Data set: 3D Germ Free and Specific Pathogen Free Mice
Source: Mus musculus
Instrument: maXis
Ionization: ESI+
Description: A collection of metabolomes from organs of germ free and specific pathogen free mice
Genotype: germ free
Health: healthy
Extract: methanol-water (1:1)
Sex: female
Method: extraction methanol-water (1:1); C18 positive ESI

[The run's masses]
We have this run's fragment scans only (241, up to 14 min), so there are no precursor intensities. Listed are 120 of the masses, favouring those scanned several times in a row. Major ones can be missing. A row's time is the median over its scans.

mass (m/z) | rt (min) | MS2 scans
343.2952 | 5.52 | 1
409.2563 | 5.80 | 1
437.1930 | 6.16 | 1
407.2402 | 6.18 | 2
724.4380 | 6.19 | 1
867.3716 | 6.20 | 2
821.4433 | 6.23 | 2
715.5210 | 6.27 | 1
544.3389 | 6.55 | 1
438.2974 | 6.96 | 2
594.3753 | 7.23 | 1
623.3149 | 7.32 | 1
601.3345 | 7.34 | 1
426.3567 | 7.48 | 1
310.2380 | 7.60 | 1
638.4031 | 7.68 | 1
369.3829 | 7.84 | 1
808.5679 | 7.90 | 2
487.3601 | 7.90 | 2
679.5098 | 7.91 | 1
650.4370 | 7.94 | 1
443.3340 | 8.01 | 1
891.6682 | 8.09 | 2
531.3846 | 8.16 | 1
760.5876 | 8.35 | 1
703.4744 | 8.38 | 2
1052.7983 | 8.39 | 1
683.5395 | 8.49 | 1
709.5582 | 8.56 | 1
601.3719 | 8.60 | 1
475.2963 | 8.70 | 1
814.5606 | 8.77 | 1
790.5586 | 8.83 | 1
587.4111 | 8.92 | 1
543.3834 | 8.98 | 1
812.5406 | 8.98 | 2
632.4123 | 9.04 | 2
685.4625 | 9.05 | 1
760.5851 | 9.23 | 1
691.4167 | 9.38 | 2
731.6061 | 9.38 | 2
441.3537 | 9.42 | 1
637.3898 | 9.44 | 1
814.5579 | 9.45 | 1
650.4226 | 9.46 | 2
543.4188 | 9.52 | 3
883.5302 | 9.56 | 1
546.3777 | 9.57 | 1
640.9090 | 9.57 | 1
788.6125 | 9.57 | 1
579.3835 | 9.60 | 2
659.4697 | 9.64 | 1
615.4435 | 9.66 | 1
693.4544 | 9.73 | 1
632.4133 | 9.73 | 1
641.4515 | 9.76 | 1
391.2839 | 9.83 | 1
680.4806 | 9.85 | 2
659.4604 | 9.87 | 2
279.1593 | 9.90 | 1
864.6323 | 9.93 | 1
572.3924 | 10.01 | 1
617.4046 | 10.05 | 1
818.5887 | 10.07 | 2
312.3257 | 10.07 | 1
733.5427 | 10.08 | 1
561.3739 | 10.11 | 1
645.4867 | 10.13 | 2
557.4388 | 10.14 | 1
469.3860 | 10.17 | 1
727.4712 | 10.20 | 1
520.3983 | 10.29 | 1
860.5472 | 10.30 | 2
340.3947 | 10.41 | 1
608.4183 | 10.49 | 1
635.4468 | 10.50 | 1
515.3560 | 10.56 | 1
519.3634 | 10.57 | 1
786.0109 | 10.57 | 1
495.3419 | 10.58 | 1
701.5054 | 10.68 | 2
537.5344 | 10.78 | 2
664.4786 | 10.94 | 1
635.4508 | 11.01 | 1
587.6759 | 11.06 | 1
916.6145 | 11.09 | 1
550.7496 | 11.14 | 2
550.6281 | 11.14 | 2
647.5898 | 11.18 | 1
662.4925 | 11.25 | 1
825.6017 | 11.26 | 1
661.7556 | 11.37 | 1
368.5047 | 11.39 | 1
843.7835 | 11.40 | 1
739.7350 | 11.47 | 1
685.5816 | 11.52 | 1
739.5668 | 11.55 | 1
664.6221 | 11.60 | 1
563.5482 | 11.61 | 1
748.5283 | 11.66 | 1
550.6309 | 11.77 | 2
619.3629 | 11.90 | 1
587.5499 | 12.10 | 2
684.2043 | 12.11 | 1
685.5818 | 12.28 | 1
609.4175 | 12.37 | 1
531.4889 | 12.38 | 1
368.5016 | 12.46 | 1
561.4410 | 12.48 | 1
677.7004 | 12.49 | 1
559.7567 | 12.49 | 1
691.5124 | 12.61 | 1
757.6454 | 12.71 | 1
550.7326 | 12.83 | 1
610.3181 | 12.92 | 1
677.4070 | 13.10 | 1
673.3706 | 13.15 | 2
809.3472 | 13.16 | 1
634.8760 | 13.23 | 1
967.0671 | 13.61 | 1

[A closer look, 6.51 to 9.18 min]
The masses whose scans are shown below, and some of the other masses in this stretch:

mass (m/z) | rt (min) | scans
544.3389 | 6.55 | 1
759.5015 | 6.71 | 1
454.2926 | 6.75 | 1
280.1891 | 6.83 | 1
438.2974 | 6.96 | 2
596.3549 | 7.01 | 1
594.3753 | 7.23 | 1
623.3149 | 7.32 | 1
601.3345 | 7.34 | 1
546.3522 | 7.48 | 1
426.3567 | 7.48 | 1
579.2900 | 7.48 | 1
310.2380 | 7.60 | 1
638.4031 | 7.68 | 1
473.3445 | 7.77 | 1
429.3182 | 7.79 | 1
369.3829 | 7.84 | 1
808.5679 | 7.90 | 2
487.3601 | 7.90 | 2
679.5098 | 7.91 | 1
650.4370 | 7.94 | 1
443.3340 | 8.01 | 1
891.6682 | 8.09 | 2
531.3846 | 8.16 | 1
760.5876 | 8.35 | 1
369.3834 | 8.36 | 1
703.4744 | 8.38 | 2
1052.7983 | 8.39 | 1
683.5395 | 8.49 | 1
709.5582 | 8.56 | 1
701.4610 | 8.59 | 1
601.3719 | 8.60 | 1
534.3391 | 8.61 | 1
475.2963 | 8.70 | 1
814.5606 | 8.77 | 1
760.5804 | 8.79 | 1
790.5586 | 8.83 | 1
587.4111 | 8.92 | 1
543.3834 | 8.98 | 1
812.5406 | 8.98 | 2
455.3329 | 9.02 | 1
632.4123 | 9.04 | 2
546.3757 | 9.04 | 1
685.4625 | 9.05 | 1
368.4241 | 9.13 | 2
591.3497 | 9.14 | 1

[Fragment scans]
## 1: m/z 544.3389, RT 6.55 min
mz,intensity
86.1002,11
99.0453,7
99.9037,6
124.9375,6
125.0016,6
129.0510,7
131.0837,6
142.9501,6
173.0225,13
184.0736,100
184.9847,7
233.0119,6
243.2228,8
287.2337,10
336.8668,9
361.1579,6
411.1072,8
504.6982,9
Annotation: Tentatively the lipid LPC 20:4 (C28H50NO7P, [M+H]+). Confidence 0.57.

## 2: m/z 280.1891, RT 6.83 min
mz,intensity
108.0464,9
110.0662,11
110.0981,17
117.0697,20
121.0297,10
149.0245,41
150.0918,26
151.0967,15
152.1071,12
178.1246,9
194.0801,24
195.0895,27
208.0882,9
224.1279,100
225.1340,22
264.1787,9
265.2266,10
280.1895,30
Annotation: Ion formula probably C16H26NO3+. Confidence 0.75.

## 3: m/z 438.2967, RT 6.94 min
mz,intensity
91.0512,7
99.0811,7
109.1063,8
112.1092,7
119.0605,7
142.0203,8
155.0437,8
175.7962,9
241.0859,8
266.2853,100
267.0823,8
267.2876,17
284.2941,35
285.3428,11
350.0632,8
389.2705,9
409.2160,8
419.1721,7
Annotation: Tentatively the lipid LPE O-16:1 (C21H44NO6P, [M+H]+). Confidence 0.57.

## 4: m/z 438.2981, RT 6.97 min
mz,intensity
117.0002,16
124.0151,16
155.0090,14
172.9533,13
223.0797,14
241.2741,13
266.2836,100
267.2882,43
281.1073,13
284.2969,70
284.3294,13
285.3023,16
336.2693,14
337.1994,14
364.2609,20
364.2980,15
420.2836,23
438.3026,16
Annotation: Tentatively the lipid LPE O-16:1 (C21H44NO6P, [M+H]+).

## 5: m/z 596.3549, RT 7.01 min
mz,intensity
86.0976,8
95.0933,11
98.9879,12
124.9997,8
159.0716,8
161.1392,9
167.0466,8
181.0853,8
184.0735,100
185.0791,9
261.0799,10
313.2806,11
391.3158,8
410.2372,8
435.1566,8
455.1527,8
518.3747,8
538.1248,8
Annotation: Likely the lipid PC 20:1;O2 (C28H54NO10P, [M+H]+). Confidence 0.74.

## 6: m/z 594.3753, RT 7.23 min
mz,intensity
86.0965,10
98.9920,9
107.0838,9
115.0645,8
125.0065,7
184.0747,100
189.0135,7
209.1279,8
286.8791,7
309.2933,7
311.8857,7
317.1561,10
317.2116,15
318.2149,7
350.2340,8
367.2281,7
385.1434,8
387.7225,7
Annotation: Tentatively the lipid PC 21:1;O (C29H56NO9P, [M+H]+). This scan alone may not settle the call. Confidence 0.53.

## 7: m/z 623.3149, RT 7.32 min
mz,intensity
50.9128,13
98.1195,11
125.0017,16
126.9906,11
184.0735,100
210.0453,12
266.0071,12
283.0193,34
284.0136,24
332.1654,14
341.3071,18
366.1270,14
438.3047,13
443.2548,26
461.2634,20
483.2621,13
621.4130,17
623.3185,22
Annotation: Neutral losses: C6H10O5 to 461.2634, C6H12O6 to 443.2548.

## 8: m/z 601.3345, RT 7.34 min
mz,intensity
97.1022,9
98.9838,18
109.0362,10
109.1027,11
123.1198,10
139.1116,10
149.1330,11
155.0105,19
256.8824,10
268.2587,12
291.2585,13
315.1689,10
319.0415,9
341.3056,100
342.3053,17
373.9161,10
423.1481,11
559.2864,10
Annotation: Likely the lipid LPI 18:0 (C27H53O12P, [M+H]+). Confidence 0.72.

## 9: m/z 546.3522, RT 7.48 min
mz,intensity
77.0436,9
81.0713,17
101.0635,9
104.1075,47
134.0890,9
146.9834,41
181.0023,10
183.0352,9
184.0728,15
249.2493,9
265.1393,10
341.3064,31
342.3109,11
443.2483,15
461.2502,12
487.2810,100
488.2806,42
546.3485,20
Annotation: Tentatively the lipid LPC 18:0 (C26H54NO7P, [M+Na]+). Confidence 0.58.

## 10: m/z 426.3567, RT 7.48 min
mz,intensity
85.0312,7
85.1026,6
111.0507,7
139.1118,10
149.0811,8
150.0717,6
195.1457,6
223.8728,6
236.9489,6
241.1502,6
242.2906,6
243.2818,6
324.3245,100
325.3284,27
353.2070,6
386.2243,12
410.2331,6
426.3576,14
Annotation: Ion formula probably C25H48NO4+. Confidence 0.81.

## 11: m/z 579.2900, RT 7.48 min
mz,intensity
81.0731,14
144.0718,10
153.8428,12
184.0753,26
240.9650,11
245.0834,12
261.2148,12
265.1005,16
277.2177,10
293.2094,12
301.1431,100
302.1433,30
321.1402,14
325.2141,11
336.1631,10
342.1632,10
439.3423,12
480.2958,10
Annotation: Ion formula probably C32H44NaO8+. This scan alone may not settle the call. Much of the strong signal is not assigned to this ion.

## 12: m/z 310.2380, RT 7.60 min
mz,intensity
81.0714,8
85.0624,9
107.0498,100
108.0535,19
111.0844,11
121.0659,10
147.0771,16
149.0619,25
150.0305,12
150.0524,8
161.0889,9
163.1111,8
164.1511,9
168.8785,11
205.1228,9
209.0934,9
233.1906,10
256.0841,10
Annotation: Ion formula probably C18H32NO3+.

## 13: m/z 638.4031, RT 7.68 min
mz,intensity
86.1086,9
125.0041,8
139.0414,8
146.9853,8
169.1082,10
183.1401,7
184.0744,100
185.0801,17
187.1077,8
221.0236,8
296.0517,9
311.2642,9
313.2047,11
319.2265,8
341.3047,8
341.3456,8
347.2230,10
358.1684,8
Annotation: Tentatively the lipid PS 25:0 (C31H60NO10P, [M+H]+). Confidence 0.57.

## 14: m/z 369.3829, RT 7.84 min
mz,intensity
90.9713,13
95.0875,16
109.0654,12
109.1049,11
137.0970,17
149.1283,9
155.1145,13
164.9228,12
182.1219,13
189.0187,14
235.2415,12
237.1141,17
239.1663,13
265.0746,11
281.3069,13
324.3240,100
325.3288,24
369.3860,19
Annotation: Ion formula probably C23H49N2O+.

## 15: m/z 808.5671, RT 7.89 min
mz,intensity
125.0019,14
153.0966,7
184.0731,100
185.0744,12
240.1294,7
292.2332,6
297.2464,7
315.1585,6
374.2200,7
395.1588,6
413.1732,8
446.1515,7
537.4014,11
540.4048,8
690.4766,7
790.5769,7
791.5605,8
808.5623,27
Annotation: Likely formula C42H82NO11P ([M+H]+, ion C42H83NO11P+). Confidence 0.80. Likely class: Glycerophospholipids.
Candidates, with the chance of each: CCCCCCCCCCCCCCCC(=O)OCC(COP(=O)([O-])OCC[N+](C)(C)C)OC(=O)CCCCCCCC1OOC(CCCCCCCC)O1 as [M+H]+: 0.45; CCCCCCCCCCCCCCCC(=O)OCC(COP(=O)(O)OCC[N+](C)(C)C)OC(=O)CCCCCCCC1OOOC1CCCCCCCC as [M]+: 0.06; not listed: 0.49

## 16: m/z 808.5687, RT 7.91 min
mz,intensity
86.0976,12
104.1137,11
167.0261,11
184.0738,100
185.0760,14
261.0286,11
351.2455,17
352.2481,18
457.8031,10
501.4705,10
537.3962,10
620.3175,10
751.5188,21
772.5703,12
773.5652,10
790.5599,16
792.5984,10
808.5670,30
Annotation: Likely formula C42H82NO11P ([M+H]+, ion C42H83NO11P+). Confidence 0.79. Likely class: Glycerophospholipids.
Candidates, with the chance of each: CCCCCCCCCCCCCCCC(=O)OCC(COP(=O)([O-])OCC[N+](C)(C)C)OC(=O)CCCCCCCC1OOC(CCCCCCCC)O1 as [M+H]+: 0.45; CCCCCCCCCCCCCCCC(=O)OCC(COP(=O)(O)OCC[N+](C)(C)C)OC(=O)CCCCCCCC1OOOC1CCCCCCCC as [M]+: 0.07; not listed: 0.48

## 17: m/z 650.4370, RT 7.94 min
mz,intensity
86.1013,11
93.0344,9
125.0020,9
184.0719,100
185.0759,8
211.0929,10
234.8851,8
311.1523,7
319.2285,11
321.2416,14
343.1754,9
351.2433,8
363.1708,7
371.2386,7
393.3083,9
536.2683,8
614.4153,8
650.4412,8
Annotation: Ion formula probably C33H65NO9P+. Confidence 0.74.

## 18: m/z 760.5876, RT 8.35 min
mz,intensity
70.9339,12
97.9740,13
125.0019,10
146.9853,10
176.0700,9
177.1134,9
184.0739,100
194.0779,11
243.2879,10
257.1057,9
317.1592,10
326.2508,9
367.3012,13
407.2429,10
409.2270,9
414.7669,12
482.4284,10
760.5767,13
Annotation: Ion formula probably C42H83NO8P+. Confidence 0.66. Likely class: Glycerophospholipids.

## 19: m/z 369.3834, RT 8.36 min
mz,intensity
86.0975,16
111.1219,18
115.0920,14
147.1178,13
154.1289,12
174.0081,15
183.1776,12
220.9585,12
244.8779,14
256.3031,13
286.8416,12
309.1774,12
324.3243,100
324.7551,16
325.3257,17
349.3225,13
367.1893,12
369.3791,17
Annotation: Ion formula probably C23H49N2O+. Much of the strong signal is not assigned to this ion.

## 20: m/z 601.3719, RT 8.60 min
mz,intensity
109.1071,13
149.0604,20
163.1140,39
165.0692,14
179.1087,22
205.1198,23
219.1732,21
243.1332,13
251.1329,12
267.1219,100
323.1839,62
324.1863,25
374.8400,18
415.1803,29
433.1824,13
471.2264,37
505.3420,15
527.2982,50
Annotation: Ion formula probably C35H53O8+. This scan alone may not settle the call.

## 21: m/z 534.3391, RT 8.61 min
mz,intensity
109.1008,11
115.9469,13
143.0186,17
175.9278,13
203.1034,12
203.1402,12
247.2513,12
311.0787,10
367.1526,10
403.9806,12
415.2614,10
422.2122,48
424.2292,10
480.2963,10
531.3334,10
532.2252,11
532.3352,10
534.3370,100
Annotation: Low-mass fragments fit 109.1008 C8H13+.

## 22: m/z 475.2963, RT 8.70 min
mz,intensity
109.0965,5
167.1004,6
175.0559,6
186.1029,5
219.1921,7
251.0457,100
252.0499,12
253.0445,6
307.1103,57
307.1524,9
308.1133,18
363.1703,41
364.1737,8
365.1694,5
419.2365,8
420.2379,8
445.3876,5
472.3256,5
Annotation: Composition C28H44O4P+; not identified further. This scan alone may not settle the call. Confidence 0.93.
Candidates for C28H43O4P [M+H]+, with the chance of each: CC(C)(C)CC(C)(C)c1ccc(OP(=O)(O)Oc2ccc(C(C)(C)CC(C)(C)C)cc2)cc1: 0.16; bis(4-tert-butylphenyl) 2-ethylhexyl phosphate, CCCCC(CC)COP(=O)(Oc1ccc(C(C)(C)C)cc1)Oc1ccc(C(C)(C)C)cc1: 0.14; bis(2,4-ditert-butylphenyl) hydrogen phosphate, CC(C)(C)c1ccc(OP(=O)(O)Oc2ccc(C(C)(C)C)cc2C(C)(C)C)c(C(C)(C)C)c1: 0.06; bis(4-octylphenyl) hydrogen phosphate, CCCCCCCCc1ccc(OP(=O)(O)Oc2ccc(CCCCCCCC)cc2)cc1: 0.04; not listed: 0.60

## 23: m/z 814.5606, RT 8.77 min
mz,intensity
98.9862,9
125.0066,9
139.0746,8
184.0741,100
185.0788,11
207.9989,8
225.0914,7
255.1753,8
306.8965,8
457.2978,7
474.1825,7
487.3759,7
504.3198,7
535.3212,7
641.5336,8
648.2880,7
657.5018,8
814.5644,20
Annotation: Ion formula probably C44H81NO10P+. Confidence 0.54.
Candidates for C44H82NO11P [M+H-H2O]+, with the chance of each: p-isopgf2-pc, CCCCCCCCCCCCCCCC(=O)OCC(COP(=O)([O-])OCC[N+](C)(C)C)OC(=O)CCCC=CCC1C(O)CC(O)C1C=CC(O)CCCCC: 0.13; not listed: 0.87

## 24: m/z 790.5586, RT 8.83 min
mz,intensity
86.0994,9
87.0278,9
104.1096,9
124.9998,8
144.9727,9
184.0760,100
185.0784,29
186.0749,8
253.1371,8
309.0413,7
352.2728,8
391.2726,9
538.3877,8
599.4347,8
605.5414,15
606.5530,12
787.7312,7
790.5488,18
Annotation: Likely the lipid PC 34:2;O2 (C42H80NO10P, [M+H]+). Confidence 0.74.

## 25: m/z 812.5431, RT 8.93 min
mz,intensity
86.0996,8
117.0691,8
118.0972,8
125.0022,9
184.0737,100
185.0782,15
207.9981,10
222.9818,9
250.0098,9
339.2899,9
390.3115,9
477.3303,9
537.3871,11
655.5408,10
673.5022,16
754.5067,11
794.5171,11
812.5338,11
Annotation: Likely the lipid PC 36:5;O2 (C44H78NO10P, [M+H]+). Confidence 0.74.

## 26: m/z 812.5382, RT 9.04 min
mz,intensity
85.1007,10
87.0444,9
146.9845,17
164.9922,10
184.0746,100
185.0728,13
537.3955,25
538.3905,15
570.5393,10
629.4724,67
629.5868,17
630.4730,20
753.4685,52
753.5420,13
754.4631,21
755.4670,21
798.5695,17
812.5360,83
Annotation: Ion formula probably C42H80NNaO10P+. Confidence 0.57.

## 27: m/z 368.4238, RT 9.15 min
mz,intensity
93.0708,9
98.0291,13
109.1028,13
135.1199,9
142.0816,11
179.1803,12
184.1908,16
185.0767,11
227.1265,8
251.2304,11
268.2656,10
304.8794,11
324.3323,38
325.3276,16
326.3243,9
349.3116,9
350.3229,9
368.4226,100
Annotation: Ion formula probably C25H54N+. This scan alone may not settle the call. Much of the strong signal is not assigned to this ion.

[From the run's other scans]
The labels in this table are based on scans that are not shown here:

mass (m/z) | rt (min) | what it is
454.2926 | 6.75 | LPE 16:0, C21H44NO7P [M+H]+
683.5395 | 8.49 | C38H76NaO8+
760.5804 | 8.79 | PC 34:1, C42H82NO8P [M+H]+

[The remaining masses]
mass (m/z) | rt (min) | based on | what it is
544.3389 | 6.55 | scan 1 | tentatively LPC 20:4, C28H50NO7P [M+H]+
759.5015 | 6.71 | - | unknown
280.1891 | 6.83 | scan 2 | tentatively C16H26NO3+
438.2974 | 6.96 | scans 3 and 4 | tentatively LPE O-16:1, C21H44NO6P [M+H]+
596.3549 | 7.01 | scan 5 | likely PC 20:1;O2, C28H54NO10P [M+H]+
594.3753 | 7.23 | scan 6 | tentatively PC 21:1;O, C29H56NO9P [M+H]+
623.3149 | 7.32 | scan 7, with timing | probably [M+Na]+ of the molecule that gives 601.3345 (likely LPI 18:0)
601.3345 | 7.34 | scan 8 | likely LPI 18:0, C27H53O12P [M+H]+
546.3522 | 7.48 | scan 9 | tentatively LPC 18:0, C26H54NO7P [M+Na]+
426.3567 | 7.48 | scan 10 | tentatively C25H48NO4+
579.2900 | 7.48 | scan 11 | tentatively C32H44NaO8+ (the spectrum may be mixed)
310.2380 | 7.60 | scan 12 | tentatively C18H32NO3+
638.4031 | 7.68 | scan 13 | tentatively PS 25:0, C31H60NO10P [M+H]+
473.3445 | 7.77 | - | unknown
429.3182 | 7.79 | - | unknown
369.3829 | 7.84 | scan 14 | tentatively C23H49N2O+
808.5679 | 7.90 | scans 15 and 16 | probably C42H82NO11P [M+H]+
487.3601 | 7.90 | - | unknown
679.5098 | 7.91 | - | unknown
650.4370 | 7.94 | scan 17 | tentatively C33H65NO9P+
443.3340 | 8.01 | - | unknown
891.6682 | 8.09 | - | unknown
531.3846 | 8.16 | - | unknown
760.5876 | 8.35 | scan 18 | tentatively C42H83NO8P+
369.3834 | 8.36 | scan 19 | tentatively C23H49N2O+ (the spectrum may be mixed)
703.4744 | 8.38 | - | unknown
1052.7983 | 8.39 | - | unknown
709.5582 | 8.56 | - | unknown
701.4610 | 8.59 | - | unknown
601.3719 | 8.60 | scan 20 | tentatively C35H53O8+
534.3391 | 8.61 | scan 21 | unknown
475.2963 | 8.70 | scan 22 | probably C28H44O4P+
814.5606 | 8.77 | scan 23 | tentatively C44H81NO10P+
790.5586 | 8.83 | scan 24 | likely PC 34:2;O2, C42H80NO10P [M+H]+
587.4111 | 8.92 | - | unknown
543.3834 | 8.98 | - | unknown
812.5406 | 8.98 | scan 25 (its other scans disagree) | likely PC 36:5;O2, C44H78NO10P [M+H]+
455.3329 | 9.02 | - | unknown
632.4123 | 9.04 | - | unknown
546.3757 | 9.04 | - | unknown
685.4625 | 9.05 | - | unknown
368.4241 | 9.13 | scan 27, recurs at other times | tentatively C25H54N+ (the spectrum may be mixed) (perhaps background, or a peak's tail)
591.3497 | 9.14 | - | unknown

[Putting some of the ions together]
- At 7.34 min, 2 masses probably come from one molecule, likely LPI 18:0 (C27H53O12P): 601.3345 [M+H]+ and 623.3149 [M+Na]+.